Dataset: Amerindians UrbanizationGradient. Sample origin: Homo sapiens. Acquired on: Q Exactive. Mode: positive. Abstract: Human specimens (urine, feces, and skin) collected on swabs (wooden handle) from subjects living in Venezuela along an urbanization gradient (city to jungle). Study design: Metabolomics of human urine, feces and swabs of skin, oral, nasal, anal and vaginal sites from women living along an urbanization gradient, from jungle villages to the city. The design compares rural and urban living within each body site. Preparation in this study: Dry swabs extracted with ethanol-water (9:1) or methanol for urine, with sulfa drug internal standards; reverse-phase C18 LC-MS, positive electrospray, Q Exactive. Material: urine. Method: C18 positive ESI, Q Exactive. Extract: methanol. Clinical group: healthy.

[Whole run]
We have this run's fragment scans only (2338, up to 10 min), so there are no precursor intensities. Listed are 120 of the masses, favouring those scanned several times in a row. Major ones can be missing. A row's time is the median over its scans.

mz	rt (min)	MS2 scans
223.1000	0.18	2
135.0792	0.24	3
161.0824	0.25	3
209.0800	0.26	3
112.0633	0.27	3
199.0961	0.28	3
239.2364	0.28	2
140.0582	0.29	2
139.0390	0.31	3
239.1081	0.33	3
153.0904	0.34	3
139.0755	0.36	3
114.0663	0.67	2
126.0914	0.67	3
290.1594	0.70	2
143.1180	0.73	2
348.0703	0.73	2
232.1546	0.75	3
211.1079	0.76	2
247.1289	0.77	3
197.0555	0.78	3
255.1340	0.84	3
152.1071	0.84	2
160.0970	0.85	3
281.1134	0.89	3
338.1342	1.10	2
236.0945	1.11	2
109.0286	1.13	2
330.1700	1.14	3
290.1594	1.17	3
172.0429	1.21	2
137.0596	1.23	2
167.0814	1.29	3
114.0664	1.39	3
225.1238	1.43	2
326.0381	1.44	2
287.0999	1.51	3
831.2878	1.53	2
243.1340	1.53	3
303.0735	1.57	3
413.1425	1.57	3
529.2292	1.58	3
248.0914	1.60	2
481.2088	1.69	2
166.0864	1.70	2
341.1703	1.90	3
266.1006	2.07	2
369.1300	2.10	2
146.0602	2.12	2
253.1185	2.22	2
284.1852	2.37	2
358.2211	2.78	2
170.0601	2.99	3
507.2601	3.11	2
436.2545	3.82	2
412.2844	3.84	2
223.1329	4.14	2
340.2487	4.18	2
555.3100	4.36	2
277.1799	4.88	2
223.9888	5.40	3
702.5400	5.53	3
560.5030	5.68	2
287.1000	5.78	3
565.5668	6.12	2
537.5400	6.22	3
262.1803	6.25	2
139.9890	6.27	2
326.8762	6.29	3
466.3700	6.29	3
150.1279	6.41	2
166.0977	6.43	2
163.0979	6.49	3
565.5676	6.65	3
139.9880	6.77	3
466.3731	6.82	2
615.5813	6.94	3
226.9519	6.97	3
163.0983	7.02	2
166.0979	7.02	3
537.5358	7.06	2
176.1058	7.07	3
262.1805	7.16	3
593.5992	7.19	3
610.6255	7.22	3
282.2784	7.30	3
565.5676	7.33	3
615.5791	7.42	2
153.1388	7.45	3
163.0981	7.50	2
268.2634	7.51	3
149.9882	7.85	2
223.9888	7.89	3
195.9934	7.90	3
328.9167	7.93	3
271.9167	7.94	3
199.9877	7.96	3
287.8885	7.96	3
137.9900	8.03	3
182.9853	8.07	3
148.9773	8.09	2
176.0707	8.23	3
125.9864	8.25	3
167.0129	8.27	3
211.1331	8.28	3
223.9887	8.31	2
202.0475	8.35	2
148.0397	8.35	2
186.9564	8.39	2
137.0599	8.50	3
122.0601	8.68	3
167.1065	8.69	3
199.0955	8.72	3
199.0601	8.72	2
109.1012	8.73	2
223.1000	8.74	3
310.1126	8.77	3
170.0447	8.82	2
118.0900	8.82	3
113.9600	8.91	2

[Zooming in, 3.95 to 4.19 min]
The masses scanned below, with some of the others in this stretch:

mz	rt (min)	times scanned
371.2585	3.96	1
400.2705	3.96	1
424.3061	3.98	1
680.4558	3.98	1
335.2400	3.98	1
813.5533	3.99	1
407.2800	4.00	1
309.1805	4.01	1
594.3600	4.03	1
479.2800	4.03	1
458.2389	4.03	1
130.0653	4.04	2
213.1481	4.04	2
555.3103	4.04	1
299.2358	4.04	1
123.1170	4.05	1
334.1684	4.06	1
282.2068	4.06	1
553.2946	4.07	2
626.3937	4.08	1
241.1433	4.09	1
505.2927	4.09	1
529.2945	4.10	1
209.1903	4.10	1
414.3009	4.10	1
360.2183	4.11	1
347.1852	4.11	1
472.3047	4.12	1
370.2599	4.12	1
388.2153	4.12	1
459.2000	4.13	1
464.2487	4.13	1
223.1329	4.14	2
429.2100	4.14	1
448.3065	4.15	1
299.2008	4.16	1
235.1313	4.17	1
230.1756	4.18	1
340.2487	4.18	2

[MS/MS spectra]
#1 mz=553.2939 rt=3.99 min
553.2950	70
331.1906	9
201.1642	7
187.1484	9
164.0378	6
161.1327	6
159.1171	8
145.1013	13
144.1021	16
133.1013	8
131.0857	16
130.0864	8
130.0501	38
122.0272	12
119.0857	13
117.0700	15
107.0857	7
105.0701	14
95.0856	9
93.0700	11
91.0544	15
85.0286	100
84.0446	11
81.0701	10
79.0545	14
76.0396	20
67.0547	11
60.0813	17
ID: Ion formula probably C28H45N2O7S+. This ion alone may not settle the call. (p = 0.63).
Peaks:
60.0813 = C3H10N+
67.0547 = C5H7+
76.0396 = C2H6NO2+
79.0545 = C6H7+
81.0701 = C6H9+
84.0446 = C4H6NO+
85.0286 = C4H5O2+
91.0544 = C7H7+
93.0700 = C7H9+
95.0856 = C7H11+
105.0701 = C8H9+
107.0857 = C8H11+
117.0700 = C9H9+
119.0857 = C9H11+
122.0272 = C3H8NO2S+
130.0501 = C5H8NO3+
130.0864 = C6H12NO2+
131.0857 = C10H11+
133.1013 = C10H13+
144.1021 = C7H14NO2+
145.1013 = C11H13+
159.1171 = C12H15+
161.1327 = C12H17+
164.0378 = C5H10NO3S+
187.1484 = C14H19+
201.1642 = C15H21+
331.1906 = C20H27O4+
553.2950 = C28H45N2O7S+ (precursor)

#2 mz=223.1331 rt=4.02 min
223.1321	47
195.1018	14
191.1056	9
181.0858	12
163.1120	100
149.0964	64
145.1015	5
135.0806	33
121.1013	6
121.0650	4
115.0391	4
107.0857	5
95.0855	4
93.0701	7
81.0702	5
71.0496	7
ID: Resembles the [M+H-H2O]+ spectrum of Methyl jasmonate (CCC=CCC1C(=O)CCC1CC(=O)OC, m/z 207.1380); the precursor differs by +O. Ion formula C13H19O3+. The link is tentative.
Peaks:
81.0702 = C6H9+
93.0701 = C7H9+
107.0857 = C8H11+
121.0650 = C8H9O+
135.0806 = C9H11O+
149.0964 = C10H13O+
163.1120 = C11H15O+
181.0858 = C10H13O3+
223.1321 = C13H19O3+ (precursor)

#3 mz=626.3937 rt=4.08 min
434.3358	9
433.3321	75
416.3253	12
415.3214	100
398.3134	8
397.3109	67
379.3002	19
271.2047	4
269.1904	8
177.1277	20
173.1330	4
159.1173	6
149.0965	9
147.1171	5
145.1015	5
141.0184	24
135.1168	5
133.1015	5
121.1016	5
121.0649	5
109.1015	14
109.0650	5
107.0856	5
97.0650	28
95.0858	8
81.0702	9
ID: C33H56NO10+; most likely C33H52O10 as [M+NH4]+. No structure assigned. (p = 0.93). Class: Steroids and steroid derivatives.
Peaks:
81.0702 = C6H9+
95.0858 = C7H11+
97.0650 = C6H9O+
107.0856 = C8H11+
109.0650 = C7H9O+
109.1015 = C8H13+
121.0649 = C8H9O+
121.1016 = C9H13+
133.1015 = C10H13+
135.1168 = C10H15+
141.0184 = C6H5O4+
145.1015 = C11H13+
147.1171 = C11H15+
149.0965 = C10H13O+
159.1173 = C12H15+
173.1330 = C13H17+
177.1277 = C12H17O+
269.1904 = C19H25O+
271.2047 = C19H27O+
397.3109 = C27H41O2+
415.3214 = C27H43O3+
433.3321 = C27H45O4+

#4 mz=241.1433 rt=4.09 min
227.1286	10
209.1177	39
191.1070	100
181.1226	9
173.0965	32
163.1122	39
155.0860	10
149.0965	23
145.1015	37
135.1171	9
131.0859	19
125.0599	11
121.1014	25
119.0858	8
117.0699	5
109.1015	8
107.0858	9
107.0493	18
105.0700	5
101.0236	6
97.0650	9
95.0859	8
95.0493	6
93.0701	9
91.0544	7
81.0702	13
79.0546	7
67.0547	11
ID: C13H21O4+; most likely C13H20O4 as [M+H]+. No structure assigned. (p = 0.86).
Structure candidates for C13H20O4 [M+H]+, most likely first:
methyl 7-(3-hydroxy-5-oxocyclopenten-1-yl)heptanoate, COC(=O)CCCCCCC1=CC(O)CC1=O (19%)
methyl 7-(3-oxo-6-oxabicyclo[3.1.0]hexan-2-yl)heptanoate, COC(=O)CCCCCCC1C(=O)CC2OC21 (3%)
other (78%)
Peaks:
67.0547 = C5H7+
79.0546 = C6H7+
81.0702 = C6H9+
91.0544 = C7H7+
93.0701 = C7H9+
95.0493 = C6H7O+
95.0859 = C7H11+
97.0650 = C6H9O+
101.0236 = C4H5O3+
105.0700 = C8H9+
107.0493 = C7H7O+
107.0858 = C8H11+
109.1015 = C8H13+
117.0699 = C9H9+
119.0858 = C9H11+
121.1014 = C9H13+
125.0599 = C7H9O2+
131.0859 = C10H11+
135.1171 = C10H15+
145.1015 = C11H13+
149.0965 = C10H13O+
155.0860 = C12H11+
163.1122 = C11H15O+
173.0965 = C12H13O+
181.1226 = C11H17O2+
191.1070 = C12H15O2+
209.1177 = C12H17O3+
227.1286 = C12H19O4+

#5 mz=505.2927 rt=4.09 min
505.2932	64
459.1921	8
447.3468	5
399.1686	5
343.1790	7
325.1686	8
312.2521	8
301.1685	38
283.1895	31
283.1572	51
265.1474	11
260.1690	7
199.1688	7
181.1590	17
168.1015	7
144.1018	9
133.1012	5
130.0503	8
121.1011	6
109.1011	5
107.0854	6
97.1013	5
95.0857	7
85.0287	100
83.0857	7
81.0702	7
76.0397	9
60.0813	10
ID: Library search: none. No formula scored well. Small ions: 130.0503 C5H8NO3+, 121.1011 C9H13+, 109.1011 C8H13+, 107.0854 C8H11+, 95.0857 C7H11+, 85.0287 C4H5O2+, 83.0857 C6H11+, 81.0702 C6H9+, 76.0397 C2H6NO2+, 60.0813 C3H10N+.

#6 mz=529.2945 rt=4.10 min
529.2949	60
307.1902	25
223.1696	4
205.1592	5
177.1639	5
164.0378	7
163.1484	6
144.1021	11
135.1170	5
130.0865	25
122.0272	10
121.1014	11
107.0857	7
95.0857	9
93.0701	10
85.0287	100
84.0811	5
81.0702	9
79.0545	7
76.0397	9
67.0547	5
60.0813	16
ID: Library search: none. Formula candidates: C26H45N2O7S+, score 0.24. Small ions: 163.1484 C12H19+, 135.1170 C10H15+, 121.1014 C9H13+, 107.0857 C8H11+, 95.0857 C7H11+, 93.0701 C7H9+, 85.0287 C4H5O2+, 84.0811 C5H10N+, 81.0702 C6H9+, 79.0545 C6H7+, 76.0397 C2H6NO2+, 67.0547 C5H7+, 60.0813 C3H10N+.

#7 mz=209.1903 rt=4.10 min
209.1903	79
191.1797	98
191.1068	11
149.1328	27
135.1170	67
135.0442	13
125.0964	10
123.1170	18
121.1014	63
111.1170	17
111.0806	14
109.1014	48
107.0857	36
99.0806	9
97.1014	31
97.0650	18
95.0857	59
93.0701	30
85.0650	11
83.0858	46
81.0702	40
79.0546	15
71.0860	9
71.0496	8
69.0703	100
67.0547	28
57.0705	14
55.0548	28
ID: The ion is C14H25O+. (p = 1.00).
Peaks:
55.0548 = C4H7+
57.0705 = C4H9+
67.0547 = C5H7+
69.0703 = C5H9+
71.0496 = C4H7O+
71.0860 = C5H11+
79.0546 = C6H7+
81.0702 = C6H9+
83.0858 = C6H11+
85.0650 = C5H9O+
93.0701 = C7H9+
95.0857 = C7H11+
97.0650 = C6H9O+
97.1014 = C7H13+
99.0806 = C6H11O+
107.0857 = C8H11+
109.1014 = C8H13+
111.0806 = C7H11O+
111.1170 = C8H15+
121.1014 = C9H13+
123.1170 = C9H15+
125.0964 = C8H13O+
135.1170 = C10H15+
149.1328 = C11H17+
191.1797 = C14H23+
209.1903 = C14H25O+ (precursor)

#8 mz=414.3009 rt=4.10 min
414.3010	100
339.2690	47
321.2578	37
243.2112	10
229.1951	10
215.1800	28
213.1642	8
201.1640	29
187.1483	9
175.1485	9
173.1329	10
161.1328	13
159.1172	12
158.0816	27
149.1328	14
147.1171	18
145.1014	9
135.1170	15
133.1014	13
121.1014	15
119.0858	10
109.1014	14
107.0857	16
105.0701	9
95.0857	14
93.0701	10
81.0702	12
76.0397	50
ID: The ion is C26H40NO3+. (p = 1.00). Class: Steroids and steroid derivatives.
Peaks:
76.0397 = C2H6NO2+
81.0702 = C6H9+
93.0701 = C7H9+
95.0857 = C7H11+
105.0701 = C8H9+
107.0857 = C8H11+
109.1014 = C8H13+
119.0858 = C9H11+
121.1014 = C9H13+
133.1014 = C10H13+
135.1170 = C10H15+
145.1014 = C11H13+
147.1171 = C11H15+
149.1328 = C11H17+
158.0816 = C7H12NO3+
159.1172 = C12H15+
161.1328 = C12H17+
173.1329 = C13H17+
175.1485 = C13H19+
187.1483 = C14H19+
201.1640 = C15H21+
213.1642 = C16H21+
215.1800 = C16H23+
229.1951 = C17H25+
243.2112 = C18H27+
321.2578 = C24H33+
339.2690 = C24H35O+
414.3010 = C26H40NO3+ (precursor)

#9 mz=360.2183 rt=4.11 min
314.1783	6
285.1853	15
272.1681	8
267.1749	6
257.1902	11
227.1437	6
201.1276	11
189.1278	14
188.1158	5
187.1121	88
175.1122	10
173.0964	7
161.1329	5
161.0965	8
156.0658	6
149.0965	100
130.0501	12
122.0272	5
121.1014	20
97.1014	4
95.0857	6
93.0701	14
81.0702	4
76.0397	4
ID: Ion formula probably C21H30NO4+. (p = 0.59).
Peaks:
76.0397 = C2H6NO2+
81.0702 = C6H9+
93.0701 = C7H9+
95.0857 = C7H11+
97.1014 = C7H13+
121.1014 = C9H13+
130.0501 = C5H8NO3+
149.0965 = C10H13O+
156.0658 = C7H10NO3+
161.0965 = C11H13O+
161.1329 = C12H17+
173.0964 = C12H13O+
175.1122 = C12H15O+
187.1121 = C13H15O+
189.1278 = C13H17O+
201.1276 = C14H17O+
227.1437 = C16H19O+
257.1902 = C18H25O+
267.1749 = C19H23O+
285.1853 = C19H25O2+

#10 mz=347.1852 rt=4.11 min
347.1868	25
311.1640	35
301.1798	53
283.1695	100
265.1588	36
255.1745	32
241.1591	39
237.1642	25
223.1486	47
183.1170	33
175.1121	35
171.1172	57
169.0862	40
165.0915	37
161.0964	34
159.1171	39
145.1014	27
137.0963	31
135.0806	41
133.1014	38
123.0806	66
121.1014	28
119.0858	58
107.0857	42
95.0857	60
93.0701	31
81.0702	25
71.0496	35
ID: The ion is C20H27O5+. (p = 1.00).
Peaks:
71.0496 = C4H7O+
81.0702 = C6H9+
93.0701 = C7H9+
95.0857 = C7H11+
107.0857 = C8H11+
119.0858 = C9H11+
121.1014 = C9H13+
123.0806 = C8H11O+
133.1014 = C10H13+
135.0806 = C9H11O+
137.0963 = C9H13O+
145.1014 = C11H13+
159.1171 = C12H15+
161.0964 = C11H13O+
165.0915 = C10H13O2+
169.0862 = C9H13O3+
171.1172 = C13H15+
175.1121 = C12H15O+
183.1170 = C14H15+
223.1486 = C17H19+
237.1642 = C18H21+
241.1591 = C17H21O+
255.1745 = C18H23O+
265.1588 = C19H21O+
283.1695 = C19H23O2+
301.1798 = C19H25O3+
311.1640 = C20H23O3+
347.1868 = C20H27O5+ (precursor)

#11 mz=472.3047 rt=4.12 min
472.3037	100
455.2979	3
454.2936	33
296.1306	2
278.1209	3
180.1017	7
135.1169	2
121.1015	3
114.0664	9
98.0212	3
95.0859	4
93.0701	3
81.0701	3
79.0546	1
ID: C26H43NNaO5+; most likely C26H43NO5 as [M+Na]+. No structure assigned. (p = 0.77).
Peaks:
79.0546 = C6H7+
81.0701 = C6H9+
93.0701 = C7H9+
95.0859 = C7H11+
98.0212 = C2H5NNaO2+
121.1015 = C9H13+
135.1169 = C10H15+
180.1017 = C10H14NO2+
454.2936 = C26H41NNaO4+
472.3037 = C26H43NNaO5+ (precursor)

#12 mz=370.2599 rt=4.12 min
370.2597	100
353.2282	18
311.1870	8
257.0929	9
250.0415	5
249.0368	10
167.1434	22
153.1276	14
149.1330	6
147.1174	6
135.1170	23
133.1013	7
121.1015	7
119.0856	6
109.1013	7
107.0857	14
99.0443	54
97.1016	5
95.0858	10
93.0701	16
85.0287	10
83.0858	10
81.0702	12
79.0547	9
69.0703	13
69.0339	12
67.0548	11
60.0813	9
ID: The ion is C20H36NO5+. (p = 1.00).
Peaks:
60.0813 = C3H10N+
67.0548 = C5H7+
69.0339 = C4H5O+
69.0703 = C5H9+
79.0547 = C6H7+
81.0702 = C6H9+
83.0858 = C6H11+
85.0287 = C4H5O2+
93.0701 = C7H9+
95.0858 = C7H11+
97.1016 = C7H13+
99.0443 = C5H7O2+
107.0857 = C8H11+
109.1013 = C8H13+
119.0856 = C9H11+
121.1015 = C9H13+
133.1013 = C10H13+
135.1170 = C10H15+
147.1174 = C11H15+
149.1330 = C11H17+
153.1276 = C10H17O+
167.1434 = C11H19O+
311.1870 = C17H27O5+
370.2597 = C20H36NO5+ (precursor)

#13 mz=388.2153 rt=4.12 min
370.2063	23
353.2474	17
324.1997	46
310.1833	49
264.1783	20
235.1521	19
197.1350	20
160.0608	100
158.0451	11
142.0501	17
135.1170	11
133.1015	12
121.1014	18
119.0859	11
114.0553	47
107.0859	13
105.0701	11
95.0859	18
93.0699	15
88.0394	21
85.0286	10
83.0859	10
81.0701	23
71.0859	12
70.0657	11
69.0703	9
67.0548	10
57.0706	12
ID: Ion formula probably C19H34NO5S+. This ion alone may not settle the call. (p = 0.55).
Peaks:
57.0706 = C4H9+
67.0548 = C5H7+
69.0703 = C5H9+
70.0657 = C4H8N+
71.0859 = C5H11+
81.0701 = C6H9+
83.0859 = C6H11+
85.0286 = C4H5O2+
88.0394 = C3H6NO2+
93.0699 = C7H9+
95.0859 = C7H11+
105.0701 = C8H9+
107.0859 = C8H11+
114.0553 = C5H8NO2+
119.0859 = C9H11+
121.1014 = C9H13+
133.1015 = C10H13+
135.1170 = C10H15+
142.0501 = C6H8NO3+
158.0451 = C6H8NO4+
160.0608 = C6H10NO4+
197.1350 = C12H21S+
235.1521 = C15H23S+
264.1783 = C16H26NS+
310.1833 = C17H28NO2S+
324.1997 = C18H30NO2S+
370.2063 = C19H32NO4S+

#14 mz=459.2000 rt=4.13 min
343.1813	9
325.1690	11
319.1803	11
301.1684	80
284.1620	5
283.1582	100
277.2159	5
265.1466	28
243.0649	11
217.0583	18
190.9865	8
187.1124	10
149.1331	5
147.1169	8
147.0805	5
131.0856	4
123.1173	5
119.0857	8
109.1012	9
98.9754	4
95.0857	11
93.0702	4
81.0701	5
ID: Ion formula probably C20H36KO9+. This ion alone may not settle the call. Much of the strong signal is not assigned to this ion.

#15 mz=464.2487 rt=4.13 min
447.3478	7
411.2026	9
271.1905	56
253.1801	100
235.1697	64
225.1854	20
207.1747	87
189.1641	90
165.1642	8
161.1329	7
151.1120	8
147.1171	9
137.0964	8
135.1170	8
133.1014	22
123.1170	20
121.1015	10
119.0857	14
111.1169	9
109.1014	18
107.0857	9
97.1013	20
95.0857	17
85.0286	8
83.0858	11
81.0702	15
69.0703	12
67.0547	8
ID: C21H38NO10+; most likely C21H34O10 as [M+NH4]+. No structure assigned. (p = 0.95).
Peaks:
67.0547 = C5H7+
69.0703 = C5H9+
81.0702 = C6H9+
83.0858 = C6H11+
85.0286 = C4H5O2+
95.0857 = C7H11+
97.1013 = C7H13+
107.0857 = C8H11+
109.1014 = C8H13+
111.1169 = C8H15+
119.0857 = C9H11+
121.1015 = C9H13+
123.1170 = C9H15+
133.1014 = C10H13+
135.1170 = C10H15+
137.0964 = C9H13O+
147.1171 = C11H15+
151.1120 = C10H15O+
161.1329 = C12H17+
165.1642 = C12H21+
189.1641 = C14H21+
207.1747 = C14H23O+
225.1854 = C14H25O2+
235.1697 = C15H23O2+
253.1801 = C15H25O3+
271.1905 = C15H27O4+
411.2026 = C21H31O8+

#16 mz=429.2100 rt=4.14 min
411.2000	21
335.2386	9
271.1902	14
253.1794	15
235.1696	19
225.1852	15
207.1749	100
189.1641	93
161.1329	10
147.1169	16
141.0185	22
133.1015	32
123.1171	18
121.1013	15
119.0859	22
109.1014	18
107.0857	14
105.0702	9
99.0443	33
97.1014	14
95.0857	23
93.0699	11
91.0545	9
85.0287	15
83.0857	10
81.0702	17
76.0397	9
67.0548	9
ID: Elutes with scan 15, and together they fit one molecule, C21H34O10, as [M+NH4]+ there and [M+H-H2O]+ here. Going by this scan only: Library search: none. Formula candidates: C21H33O9+, score 0.47; C25H33O4S+, score 0.26. Losses from the precursor: H2O to 411.2000, C6H8O6 to 253.1794. Small ions: 161.1329 C12H17+, 147.1169 C11H15+, 133.1015 C10H13+, 123.1171 C9H15+, 121.1013 C9H13+, 119.0859 C9H11+, 109.1014 C8H13+, 107.0857 C8H11+, 105.0702 C8H9+, 97.1014 C7H13+, 95.0857 C7H11+, 93.0699 C7H9+, 91.0545 C7H7+, 85.0287 C4H5O2+, 83.0857 C6H11+, 81.0702 C6H9+, 76.0397 C2H6NO2+, 67.0548 C5H7+.

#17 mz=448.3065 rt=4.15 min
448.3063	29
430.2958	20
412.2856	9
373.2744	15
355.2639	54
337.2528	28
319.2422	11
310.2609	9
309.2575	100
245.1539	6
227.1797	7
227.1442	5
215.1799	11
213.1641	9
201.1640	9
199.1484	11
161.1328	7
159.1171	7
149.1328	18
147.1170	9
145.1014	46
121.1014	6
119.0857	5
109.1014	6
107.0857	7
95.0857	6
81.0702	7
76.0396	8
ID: The ion is C26H42NO5+. (p = 1.00).
Peaks:
76.0396 = C2H6NO2+
81.0702 = C6H9+
95.0857 = C7H11+
107.0857 = C8H11+
109.1014 = C8H13+
119.0857 = C9H11+
121.1014 = C9H13+
145.1014 = C11H13+
147.1170 = C11H15+
149.1328 = C11H17+
159.1171 = C12H15+
161.1328 = C12H17+
199.1484 = C15H19+
201.1640 = C15H21+
213.1641 = C16H21+
215.1799 = C16H23+
227.1442 = C16H19O+
227.1797 = C17H23+
245.1539 = C16H21O2+
309.2575 = C23H33+
319.2422 = C24H31+
337.2528 = C24H33O+
355.2639 = C24H35O2+
373.2744 = C24H37O3+
412.2856 = C26H38NO3+
430.2958 = C26H40NO4+
448.3063 = C26H42NO5+ (precursor)

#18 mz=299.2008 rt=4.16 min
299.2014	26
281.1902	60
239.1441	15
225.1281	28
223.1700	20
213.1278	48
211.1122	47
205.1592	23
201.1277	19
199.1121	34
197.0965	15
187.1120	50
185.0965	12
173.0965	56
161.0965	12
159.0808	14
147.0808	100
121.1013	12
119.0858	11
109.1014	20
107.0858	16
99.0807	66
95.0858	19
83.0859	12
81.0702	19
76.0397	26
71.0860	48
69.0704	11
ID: The ion is C20H27O2+. (p = 1.00).
Peaks:
69.0704 = C5H9+
71.0860 = C5H11+
81.0702 = C6H9+
83.0859 = C6H11+
95.0858 = C7H11+
99.0807 = C6H11O+
107.0858 = C8H11+
109.1014 = C8H13+
119.0858 = C9H11+
121.1013 = C9H13+
147.0808 = C10H11O+
159.0808 = C11H11O+
161.0965 = C11H13O+
173.0965 = C12H13O+
185.0965 = C13H13O+
187.1120 = C13H15O+
197.0965 = C14H13O+
199.1121 = C14H15O+
201.1277 = C14H17O+
205.1592 = C14H21O+
211.1122 = C15H15O+
213.1278 = C15H17O+
223.1700 = C14H23O2+
225.1281 = C16H17O+
239.1441 = C17H19O+
281.1902 = C20H25O+
299.2014 = C20H27O2+ (precursor)

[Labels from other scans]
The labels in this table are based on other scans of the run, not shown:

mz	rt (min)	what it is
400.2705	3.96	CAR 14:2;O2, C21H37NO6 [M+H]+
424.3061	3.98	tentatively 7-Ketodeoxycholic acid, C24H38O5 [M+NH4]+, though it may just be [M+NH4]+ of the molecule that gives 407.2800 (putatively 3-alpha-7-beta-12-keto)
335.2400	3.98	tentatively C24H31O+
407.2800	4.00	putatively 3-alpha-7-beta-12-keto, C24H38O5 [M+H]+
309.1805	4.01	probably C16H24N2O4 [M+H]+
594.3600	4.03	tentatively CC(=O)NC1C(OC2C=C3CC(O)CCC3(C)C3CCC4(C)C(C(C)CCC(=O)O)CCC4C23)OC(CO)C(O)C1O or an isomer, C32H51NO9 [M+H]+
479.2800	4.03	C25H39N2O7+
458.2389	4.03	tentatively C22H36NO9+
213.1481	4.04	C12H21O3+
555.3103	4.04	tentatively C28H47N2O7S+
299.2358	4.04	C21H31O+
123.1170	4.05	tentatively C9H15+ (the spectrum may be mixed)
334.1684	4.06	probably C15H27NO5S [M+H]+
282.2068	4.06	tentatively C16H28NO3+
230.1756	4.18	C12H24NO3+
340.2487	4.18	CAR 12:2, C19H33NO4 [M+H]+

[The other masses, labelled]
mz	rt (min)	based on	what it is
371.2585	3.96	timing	probably [M+H-2H2O]+ of the molecule that gives 407.2800 (putatively 3-alpha-7-beta-12-keto)
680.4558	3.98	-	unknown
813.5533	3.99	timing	probably [2M+H]+ of the molecule that gives 407.2800 (putatively 3-alpha-7-beta-12-keto)
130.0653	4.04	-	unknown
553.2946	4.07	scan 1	tentatively C28H45N2O7S+
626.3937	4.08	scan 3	probably C33H52O10 [M+NH4]+
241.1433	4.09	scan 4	probably C13H20O4 [M+H]+
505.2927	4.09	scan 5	unknown
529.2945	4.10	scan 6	unknown
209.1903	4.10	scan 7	C14H25O+
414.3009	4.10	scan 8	C26H40NO3+
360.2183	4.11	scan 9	tentatively C21H30NO4+
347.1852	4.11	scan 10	C20H27O5+
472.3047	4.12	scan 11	probably C26H43NO5 [M+Na]+
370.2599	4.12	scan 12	C20H36NO5+
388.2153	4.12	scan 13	tentatively C19H34NO5S+
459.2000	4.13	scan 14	tentatively C20H36KO9+ (the spectrum may be mixed)
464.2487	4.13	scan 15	probably C21H34O10 [M+NH4]+
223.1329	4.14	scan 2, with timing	probably [M+H-H2O]+ of the molecule that gives 241.1433 (C13H20O4)
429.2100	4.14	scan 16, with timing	probably [M+H-H2O]+ of the molecule that gives 464.2487 (C21H34O10)
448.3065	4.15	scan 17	C26H42NO5+
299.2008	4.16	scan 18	C20H27O2+
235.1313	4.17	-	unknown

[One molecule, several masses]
- At 4.00 min, 3 masses probably come from one molecule, putatively 3-alpha-7-beta-12-keto (C24H38O5): 407.2800 [M+H]+, 371.2585 [M+H-2H2O]+ and 813.5533 [2M+H]+.
- At 4.09 min, 2 masses probably come from one molecule, C13H20O4: 241.1433 [M+H]+ and 223.1329 [M+H-H2O]+.
- At 4.13 min, 2 masses probably come from one molecule, C21H34O10: 464.2487 [M+NH4]+ and 429.2100 [M+H-H2O]+.